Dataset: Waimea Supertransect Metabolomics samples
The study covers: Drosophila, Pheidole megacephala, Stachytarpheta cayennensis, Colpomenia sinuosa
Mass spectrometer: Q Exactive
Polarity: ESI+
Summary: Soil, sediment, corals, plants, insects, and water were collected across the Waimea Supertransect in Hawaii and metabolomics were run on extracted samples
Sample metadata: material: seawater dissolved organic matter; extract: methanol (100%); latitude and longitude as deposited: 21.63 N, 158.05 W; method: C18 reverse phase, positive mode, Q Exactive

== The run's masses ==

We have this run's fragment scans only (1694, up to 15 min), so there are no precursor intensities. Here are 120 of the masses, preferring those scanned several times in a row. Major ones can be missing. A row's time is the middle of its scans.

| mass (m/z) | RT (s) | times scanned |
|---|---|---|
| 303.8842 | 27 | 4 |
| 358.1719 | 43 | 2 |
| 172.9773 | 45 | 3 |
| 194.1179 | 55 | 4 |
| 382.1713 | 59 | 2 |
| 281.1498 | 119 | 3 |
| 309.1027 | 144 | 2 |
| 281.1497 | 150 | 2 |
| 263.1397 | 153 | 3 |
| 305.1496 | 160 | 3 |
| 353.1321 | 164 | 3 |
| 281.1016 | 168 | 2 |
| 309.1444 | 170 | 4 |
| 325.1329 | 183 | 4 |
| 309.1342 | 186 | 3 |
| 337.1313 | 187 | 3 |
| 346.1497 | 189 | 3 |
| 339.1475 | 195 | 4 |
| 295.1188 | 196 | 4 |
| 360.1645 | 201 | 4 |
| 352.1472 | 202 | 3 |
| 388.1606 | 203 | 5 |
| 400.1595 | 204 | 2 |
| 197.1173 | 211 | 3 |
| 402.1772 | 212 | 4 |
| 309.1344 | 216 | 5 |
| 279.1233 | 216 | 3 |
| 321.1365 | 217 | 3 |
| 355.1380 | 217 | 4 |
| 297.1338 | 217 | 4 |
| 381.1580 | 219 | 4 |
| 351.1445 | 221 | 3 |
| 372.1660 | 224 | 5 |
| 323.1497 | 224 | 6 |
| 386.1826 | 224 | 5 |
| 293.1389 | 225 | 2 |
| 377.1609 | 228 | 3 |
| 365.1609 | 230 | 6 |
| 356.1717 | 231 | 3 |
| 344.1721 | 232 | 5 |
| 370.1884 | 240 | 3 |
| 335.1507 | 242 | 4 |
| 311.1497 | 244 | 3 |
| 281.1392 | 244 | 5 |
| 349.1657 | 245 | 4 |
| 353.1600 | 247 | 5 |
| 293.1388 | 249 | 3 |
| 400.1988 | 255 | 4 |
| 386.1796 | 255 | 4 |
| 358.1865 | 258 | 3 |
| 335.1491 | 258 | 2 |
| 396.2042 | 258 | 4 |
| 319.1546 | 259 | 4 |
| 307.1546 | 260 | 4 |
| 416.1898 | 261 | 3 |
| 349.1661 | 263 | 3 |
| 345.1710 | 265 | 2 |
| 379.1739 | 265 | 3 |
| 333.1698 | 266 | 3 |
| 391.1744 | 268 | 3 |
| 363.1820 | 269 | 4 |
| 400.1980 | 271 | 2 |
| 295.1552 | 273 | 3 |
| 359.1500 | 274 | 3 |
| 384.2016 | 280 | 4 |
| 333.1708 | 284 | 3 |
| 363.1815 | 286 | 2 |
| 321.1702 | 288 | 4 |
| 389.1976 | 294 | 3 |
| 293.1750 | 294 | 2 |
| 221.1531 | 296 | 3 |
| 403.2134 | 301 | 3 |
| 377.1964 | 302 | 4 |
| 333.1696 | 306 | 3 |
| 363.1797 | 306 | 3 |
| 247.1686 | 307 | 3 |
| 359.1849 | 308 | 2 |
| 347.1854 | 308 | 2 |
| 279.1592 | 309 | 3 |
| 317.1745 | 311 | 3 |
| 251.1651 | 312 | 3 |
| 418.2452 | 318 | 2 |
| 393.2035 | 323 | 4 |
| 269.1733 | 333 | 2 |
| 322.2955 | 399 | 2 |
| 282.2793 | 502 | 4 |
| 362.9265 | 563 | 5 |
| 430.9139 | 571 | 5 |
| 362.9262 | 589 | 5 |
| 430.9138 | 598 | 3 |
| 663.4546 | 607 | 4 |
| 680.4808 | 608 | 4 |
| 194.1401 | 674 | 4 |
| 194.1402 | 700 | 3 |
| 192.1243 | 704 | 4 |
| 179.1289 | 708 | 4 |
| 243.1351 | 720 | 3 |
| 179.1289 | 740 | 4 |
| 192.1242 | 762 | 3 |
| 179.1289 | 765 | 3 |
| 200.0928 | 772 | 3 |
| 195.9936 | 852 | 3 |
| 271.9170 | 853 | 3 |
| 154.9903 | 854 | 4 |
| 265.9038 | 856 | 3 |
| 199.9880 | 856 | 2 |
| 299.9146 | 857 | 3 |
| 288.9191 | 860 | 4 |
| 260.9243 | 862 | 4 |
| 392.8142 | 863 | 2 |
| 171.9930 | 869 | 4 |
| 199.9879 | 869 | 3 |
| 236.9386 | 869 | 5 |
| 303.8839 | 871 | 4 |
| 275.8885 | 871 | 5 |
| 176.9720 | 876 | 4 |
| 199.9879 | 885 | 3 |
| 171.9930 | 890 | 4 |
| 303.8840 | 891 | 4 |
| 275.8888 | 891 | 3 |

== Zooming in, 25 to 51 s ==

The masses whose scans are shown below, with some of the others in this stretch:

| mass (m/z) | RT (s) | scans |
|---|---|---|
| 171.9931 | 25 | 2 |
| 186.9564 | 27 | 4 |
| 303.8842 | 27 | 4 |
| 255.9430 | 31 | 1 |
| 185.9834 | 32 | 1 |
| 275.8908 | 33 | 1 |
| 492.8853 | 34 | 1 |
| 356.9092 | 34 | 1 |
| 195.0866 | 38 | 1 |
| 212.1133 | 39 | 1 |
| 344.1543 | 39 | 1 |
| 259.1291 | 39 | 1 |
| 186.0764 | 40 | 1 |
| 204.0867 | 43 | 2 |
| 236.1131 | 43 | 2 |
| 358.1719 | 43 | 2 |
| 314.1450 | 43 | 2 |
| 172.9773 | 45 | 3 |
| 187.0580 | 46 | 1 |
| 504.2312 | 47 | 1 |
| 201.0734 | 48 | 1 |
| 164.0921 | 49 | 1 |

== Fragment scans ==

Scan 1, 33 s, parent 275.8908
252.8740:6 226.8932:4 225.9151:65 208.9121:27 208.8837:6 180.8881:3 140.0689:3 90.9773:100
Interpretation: Likely inorganic or metal-containing ion.

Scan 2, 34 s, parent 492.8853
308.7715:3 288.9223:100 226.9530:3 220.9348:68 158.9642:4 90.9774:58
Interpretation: Likely inorganic or metal-containing ion.

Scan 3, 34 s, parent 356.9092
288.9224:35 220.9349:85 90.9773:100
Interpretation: Likely inorganic or metal-containing ion. A better scan would help confirm this.

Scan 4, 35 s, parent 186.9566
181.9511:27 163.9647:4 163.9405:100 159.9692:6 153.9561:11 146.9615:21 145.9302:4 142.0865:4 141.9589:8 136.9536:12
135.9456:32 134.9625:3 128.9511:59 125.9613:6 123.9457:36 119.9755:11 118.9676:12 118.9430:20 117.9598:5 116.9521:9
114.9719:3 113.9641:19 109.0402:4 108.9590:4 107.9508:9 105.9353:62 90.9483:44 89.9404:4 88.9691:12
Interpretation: Likely inorganic or metal-containing ion.

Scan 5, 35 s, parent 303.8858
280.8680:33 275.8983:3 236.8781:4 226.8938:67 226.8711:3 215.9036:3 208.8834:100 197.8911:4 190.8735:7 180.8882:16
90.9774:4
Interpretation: Likely inorganic or metal-containing ion.

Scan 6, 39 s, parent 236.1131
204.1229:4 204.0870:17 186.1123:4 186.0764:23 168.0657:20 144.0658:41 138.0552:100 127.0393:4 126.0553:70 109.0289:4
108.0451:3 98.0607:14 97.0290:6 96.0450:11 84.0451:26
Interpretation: Likely Methyl 2-acetamido-2-deoxy-glucopyranoside, COC1OC(CO)C(O)C(O)C1NC(C)=O or a close isomer (C9H17NO6, [M+H]+). Class: Organooxygen compounds.
Annotated peaks:
m/z 84.0451 C4H6NO+
m/z 96.0450 C5H6NO+
m/z 97.0290 C5H5O2+
m/z 98.0607 C5H8NO+
m/z 126.0553 C6H8NO2+
m/z 138.0552 C7H8NO2+
m/z 144.0658 C6H10NO3+ loss of C3H8O3
m/z 168.0657 C8H10NO3+
m/z 186.0764 C8H12NO4+
m/z 204.0870 C8H14NO5+ loss of CH4O

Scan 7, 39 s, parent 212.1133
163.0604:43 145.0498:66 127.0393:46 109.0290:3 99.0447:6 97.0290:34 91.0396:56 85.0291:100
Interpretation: Tentatively Methyl beta-galactoside, COC1OC(CO)C(O)C(O)C1O or a related isomer (C7H14O6, [M+NH4]+). Class: Organooxygen compounds.
Annotated peaks:
m/z 85.0291 C4H5O2+
m/z 91.0396 C3H7O3+
m/z 97.0290 C5H5O2+
m/z 99.0447 C5H7O2+
m/z 127.0393 C6H7O3+
m/z 145.0498 C6H9O4+
m/z 163.0604 C6H11O5+

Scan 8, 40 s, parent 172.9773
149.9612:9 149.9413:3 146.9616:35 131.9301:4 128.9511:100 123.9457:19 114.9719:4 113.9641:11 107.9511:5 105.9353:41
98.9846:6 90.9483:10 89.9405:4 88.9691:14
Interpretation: Likely inorganic or metal-containing ion.

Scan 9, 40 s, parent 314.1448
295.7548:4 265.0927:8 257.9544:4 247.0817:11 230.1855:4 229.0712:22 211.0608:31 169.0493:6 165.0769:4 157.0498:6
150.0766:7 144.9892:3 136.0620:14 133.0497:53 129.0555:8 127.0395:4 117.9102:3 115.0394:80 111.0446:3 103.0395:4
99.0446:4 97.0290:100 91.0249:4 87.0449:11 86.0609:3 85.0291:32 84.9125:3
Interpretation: Likely formula C11H20O9 ([M+NH4]+, ion C11H24NO9+). Class: Organooxygen compounds.
Annotated peaks:
m/z 85.0291 C4H5O2+
m/z 87.0449 C4H7O2+
m/z 97.0290 C5H5O2+
m/z 103.0395 C4H7O3+
m/z 115.0394 C5H7O3+
m/z 127.0395 C6H7O3+
m/z 129.0555 C6H9O3+
m/z 133.0497 C5H9O4+
m/z 150.0766 C5H12NO4+
m/z 157.0498 C7H9O4+
m/z 169.0493 C8H9O4+
m/z 211.0608 C10H11O5+
m/z 229.0712 C10H13O6+
m/z 247.0817 C10H15O7+
m/z 265.0927 C10H17O8+

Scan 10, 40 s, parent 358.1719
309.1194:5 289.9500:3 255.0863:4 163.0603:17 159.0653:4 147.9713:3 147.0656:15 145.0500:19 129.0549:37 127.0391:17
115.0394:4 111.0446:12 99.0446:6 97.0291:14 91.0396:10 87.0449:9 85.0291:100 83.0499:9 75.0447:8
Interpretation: Likely formula C13H24O10 ([M+NH4]+, ion C13H28NO10+). Class: Organooxygen compounds.
Annotated peaks:
m/z 75.0447 C3H7O2+
m/z 83.0499 C5H7O+
m/z 85.0291 C4H5O2+
m/z 87.0449 C4H7O2+
m/z 91.0396 C3H7O3+
m/z 97.0291 C5H5O2+
m/z 99.0446 C5H7O2+
m/z 111.0446 C6H7O2+
m/z 127.0391 C6H7O3+
m/z 129.0549 C6H9O3+
m/z 145.0500 C6H9O4+
m/z 147.0656 C6H11O4+
m/z 163.0603 C6H11O5+
m/z 255.0863 C12H15O6+
m/z 309.1194 C12H21O9+

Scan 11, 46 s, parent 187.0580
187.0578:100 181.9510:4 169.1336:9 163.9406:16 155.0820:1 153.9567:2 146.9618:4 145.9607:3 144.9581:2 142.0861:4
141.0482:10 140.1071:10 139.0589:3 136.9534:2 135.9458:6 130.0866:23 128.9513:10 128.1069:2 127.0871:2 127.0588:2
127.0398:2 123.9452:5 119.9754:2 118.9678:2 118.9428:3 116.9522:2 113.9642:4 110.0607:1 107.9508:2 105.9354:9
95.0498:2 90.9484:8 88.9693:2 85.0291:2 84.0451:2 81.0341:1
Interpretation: Likely inorganic or metal-containing ion. A better scan would help confirm this.

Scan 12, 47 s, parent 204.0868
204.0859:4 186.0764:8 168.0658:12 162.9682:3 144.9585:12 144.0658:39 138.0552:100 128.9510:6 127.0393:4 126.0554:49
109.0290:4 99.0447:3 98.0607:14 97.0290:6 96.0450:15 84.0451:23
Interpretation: Composition C8H14NO5+; not identified further. Class: Organooxygen compounds. May be an in-source fragment.
Annotated peaks:
m/z 84.0451 C4H6NO+
m/z 96.0450 C5H6NO+
m/z 97.0290 C5H5O2+
m/z 98.0607 C5H8NO+
m/z 109.0290 C6H5O2+
m/z 126.0554 C6H8NO2+ loss of C2H6O3
m/z 138.0552 C7H8NO2+
m/z 144.0658 C6H10NO3+ loss of C2H4O2
m/z 168.0658 C8H10NO3+ loss of 2 H2O
m/z 186.0764 C8H12NO4+ loss of H2O
m/z 204.0859 precursor

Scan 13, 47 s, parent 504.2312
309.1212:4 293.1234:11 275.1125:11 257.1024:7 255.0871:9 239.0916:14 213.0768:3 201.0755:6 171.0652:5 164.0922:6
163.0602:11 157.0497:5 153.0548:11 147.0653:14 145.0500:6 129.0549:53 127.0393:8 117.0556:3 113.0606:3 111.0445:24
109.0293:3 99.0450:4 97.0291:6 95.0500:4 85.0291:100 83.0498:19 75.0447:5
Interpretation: By mass alone: 97.0291 C5H5O2+, 85.0291 C4H5O2+, 83.0498 C5H7O+. Candidate ion formulas, none certain: C19H38NO14+ 0.35. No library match.

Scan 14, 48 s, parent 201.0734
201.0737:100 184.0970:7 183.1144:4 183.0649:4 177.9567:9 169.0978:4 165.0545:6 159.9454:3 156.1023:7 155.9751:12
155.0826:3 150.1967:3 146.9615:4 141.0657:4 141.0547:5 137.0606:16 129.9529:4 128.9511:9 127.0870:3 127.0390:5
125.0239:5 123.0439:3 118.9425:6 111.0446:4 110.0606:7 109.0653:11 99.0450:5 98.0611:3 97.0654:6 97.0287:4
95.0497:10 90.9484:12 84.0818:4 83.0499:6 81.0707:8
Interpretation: Likely inorganic or metal-containing ion. A better scan would help confirm this.

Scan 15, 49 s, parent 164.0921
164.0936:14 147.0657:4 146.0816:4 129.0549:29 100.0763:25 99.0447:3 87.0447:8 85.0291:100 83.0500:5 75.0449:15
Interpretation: [M+H]+ of C6H13NO4; best candidate, uncertain: 2-amino-6-methyloxane-3,4,5-triol, CC1OC(N)C(O)C(O)C1O.
Possible structures (probability):
2-amino-6-methyloxane-3,4,5-triol, CC1OC(N)C(O)C(O)C1O as [M+H]+, p=64%
4-methyl-3,7-dioxabicyclo[4.1.0]heptane-2,5-diol, CC1OC(O)C2OC2C1O as [M+NH4]+, p=7%
5-hydroxy-2-methyl-1,3-dioxane-4-carbaldehyde, CC1OCC(O)C(C=O)O1 as [M+NH4]+, p=3%
none of these, p=26%
Annotated peaks:
m/z 75.0449 C3H7O2+ loss of C3H7NO2
m/z 83.0500 C5H7O+
m/z 85.0291 C4H5O2+
m/z 87.0447 C4H7O2+ loss of C2H7NO2
m/z 100.0763 C5H10NO+ loss of CH2O2 + H2O
m/z 129.0549 C6H9O3+ loss of H2O + NH3
m/z 147.0657 C6H11O4+ loss of NH3
m/z 164.0936 precursor

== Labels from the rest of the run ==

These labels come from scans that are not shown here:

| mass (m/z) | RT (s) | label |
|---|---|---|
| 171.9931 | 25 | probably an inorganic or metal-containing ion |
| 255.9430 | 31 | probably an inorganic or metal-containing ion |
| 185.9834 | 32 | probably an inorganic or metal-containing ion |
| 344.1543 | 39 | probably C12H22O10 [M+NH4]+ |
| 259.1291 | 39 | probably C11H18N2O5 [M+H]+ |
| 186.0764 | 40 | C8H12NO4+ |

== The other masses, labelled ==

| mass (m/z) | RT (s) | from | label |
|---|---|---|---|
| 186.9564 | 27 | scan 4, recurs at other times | probably an inorganic or metal-containing ion (perhaps background, or a peak's tail) |
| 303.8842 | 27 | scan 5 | probably an inorganic or metal-containing ion |
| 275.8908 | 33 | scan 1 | probably an inorganic or metal-containing ion |
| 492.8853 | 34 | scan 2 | probably an inorganic or metal-containing ion |
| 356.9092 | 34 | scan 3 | probably an inorganic or metal-containing ion |
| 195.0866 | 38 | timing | probably [M+H]+ of the molecule that gives 212.1133 (tentatively Methyl beta-galactoside or an isomer) |
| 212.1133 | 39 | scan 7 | tentatively Methyl beta-galactoside or an isomer, C7H14O6 [M+NH4]+ |
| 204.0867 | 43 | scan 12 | C8H14NO5+ |
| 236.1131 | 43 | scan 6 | likely Methyl 2-acetamido-2-deoxy-glucopyranoside or an isomer, C9H17NO6 [M+H]+ |
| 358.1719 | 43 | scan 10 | probably C13H24O10 [M+NH4]+ |
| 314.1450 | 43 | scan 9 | probably C11H20O9 [M+NH4]+ |
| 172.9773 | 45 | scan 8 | probably an inorganic or metal-containing ion |
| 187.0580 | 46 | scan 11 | probably an inorganic or metal-containing ion |
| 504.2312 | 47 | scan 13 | unassigned |
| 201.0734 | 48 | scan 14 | probably an inorganic or metal-containing ion |
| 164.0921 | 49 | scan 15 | tentatively 2-amino-6-methyloxane-3,4,5-triol, C6H13NO4 [M+H]+ |

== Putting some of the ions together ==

- At 39 s, 2 masses probably come from one molecule, tentatively Methyl beta-galactoside or an isomer (C7H14O6): 212.1133 [M+NH4]+ and 195.0866 [M+H]+.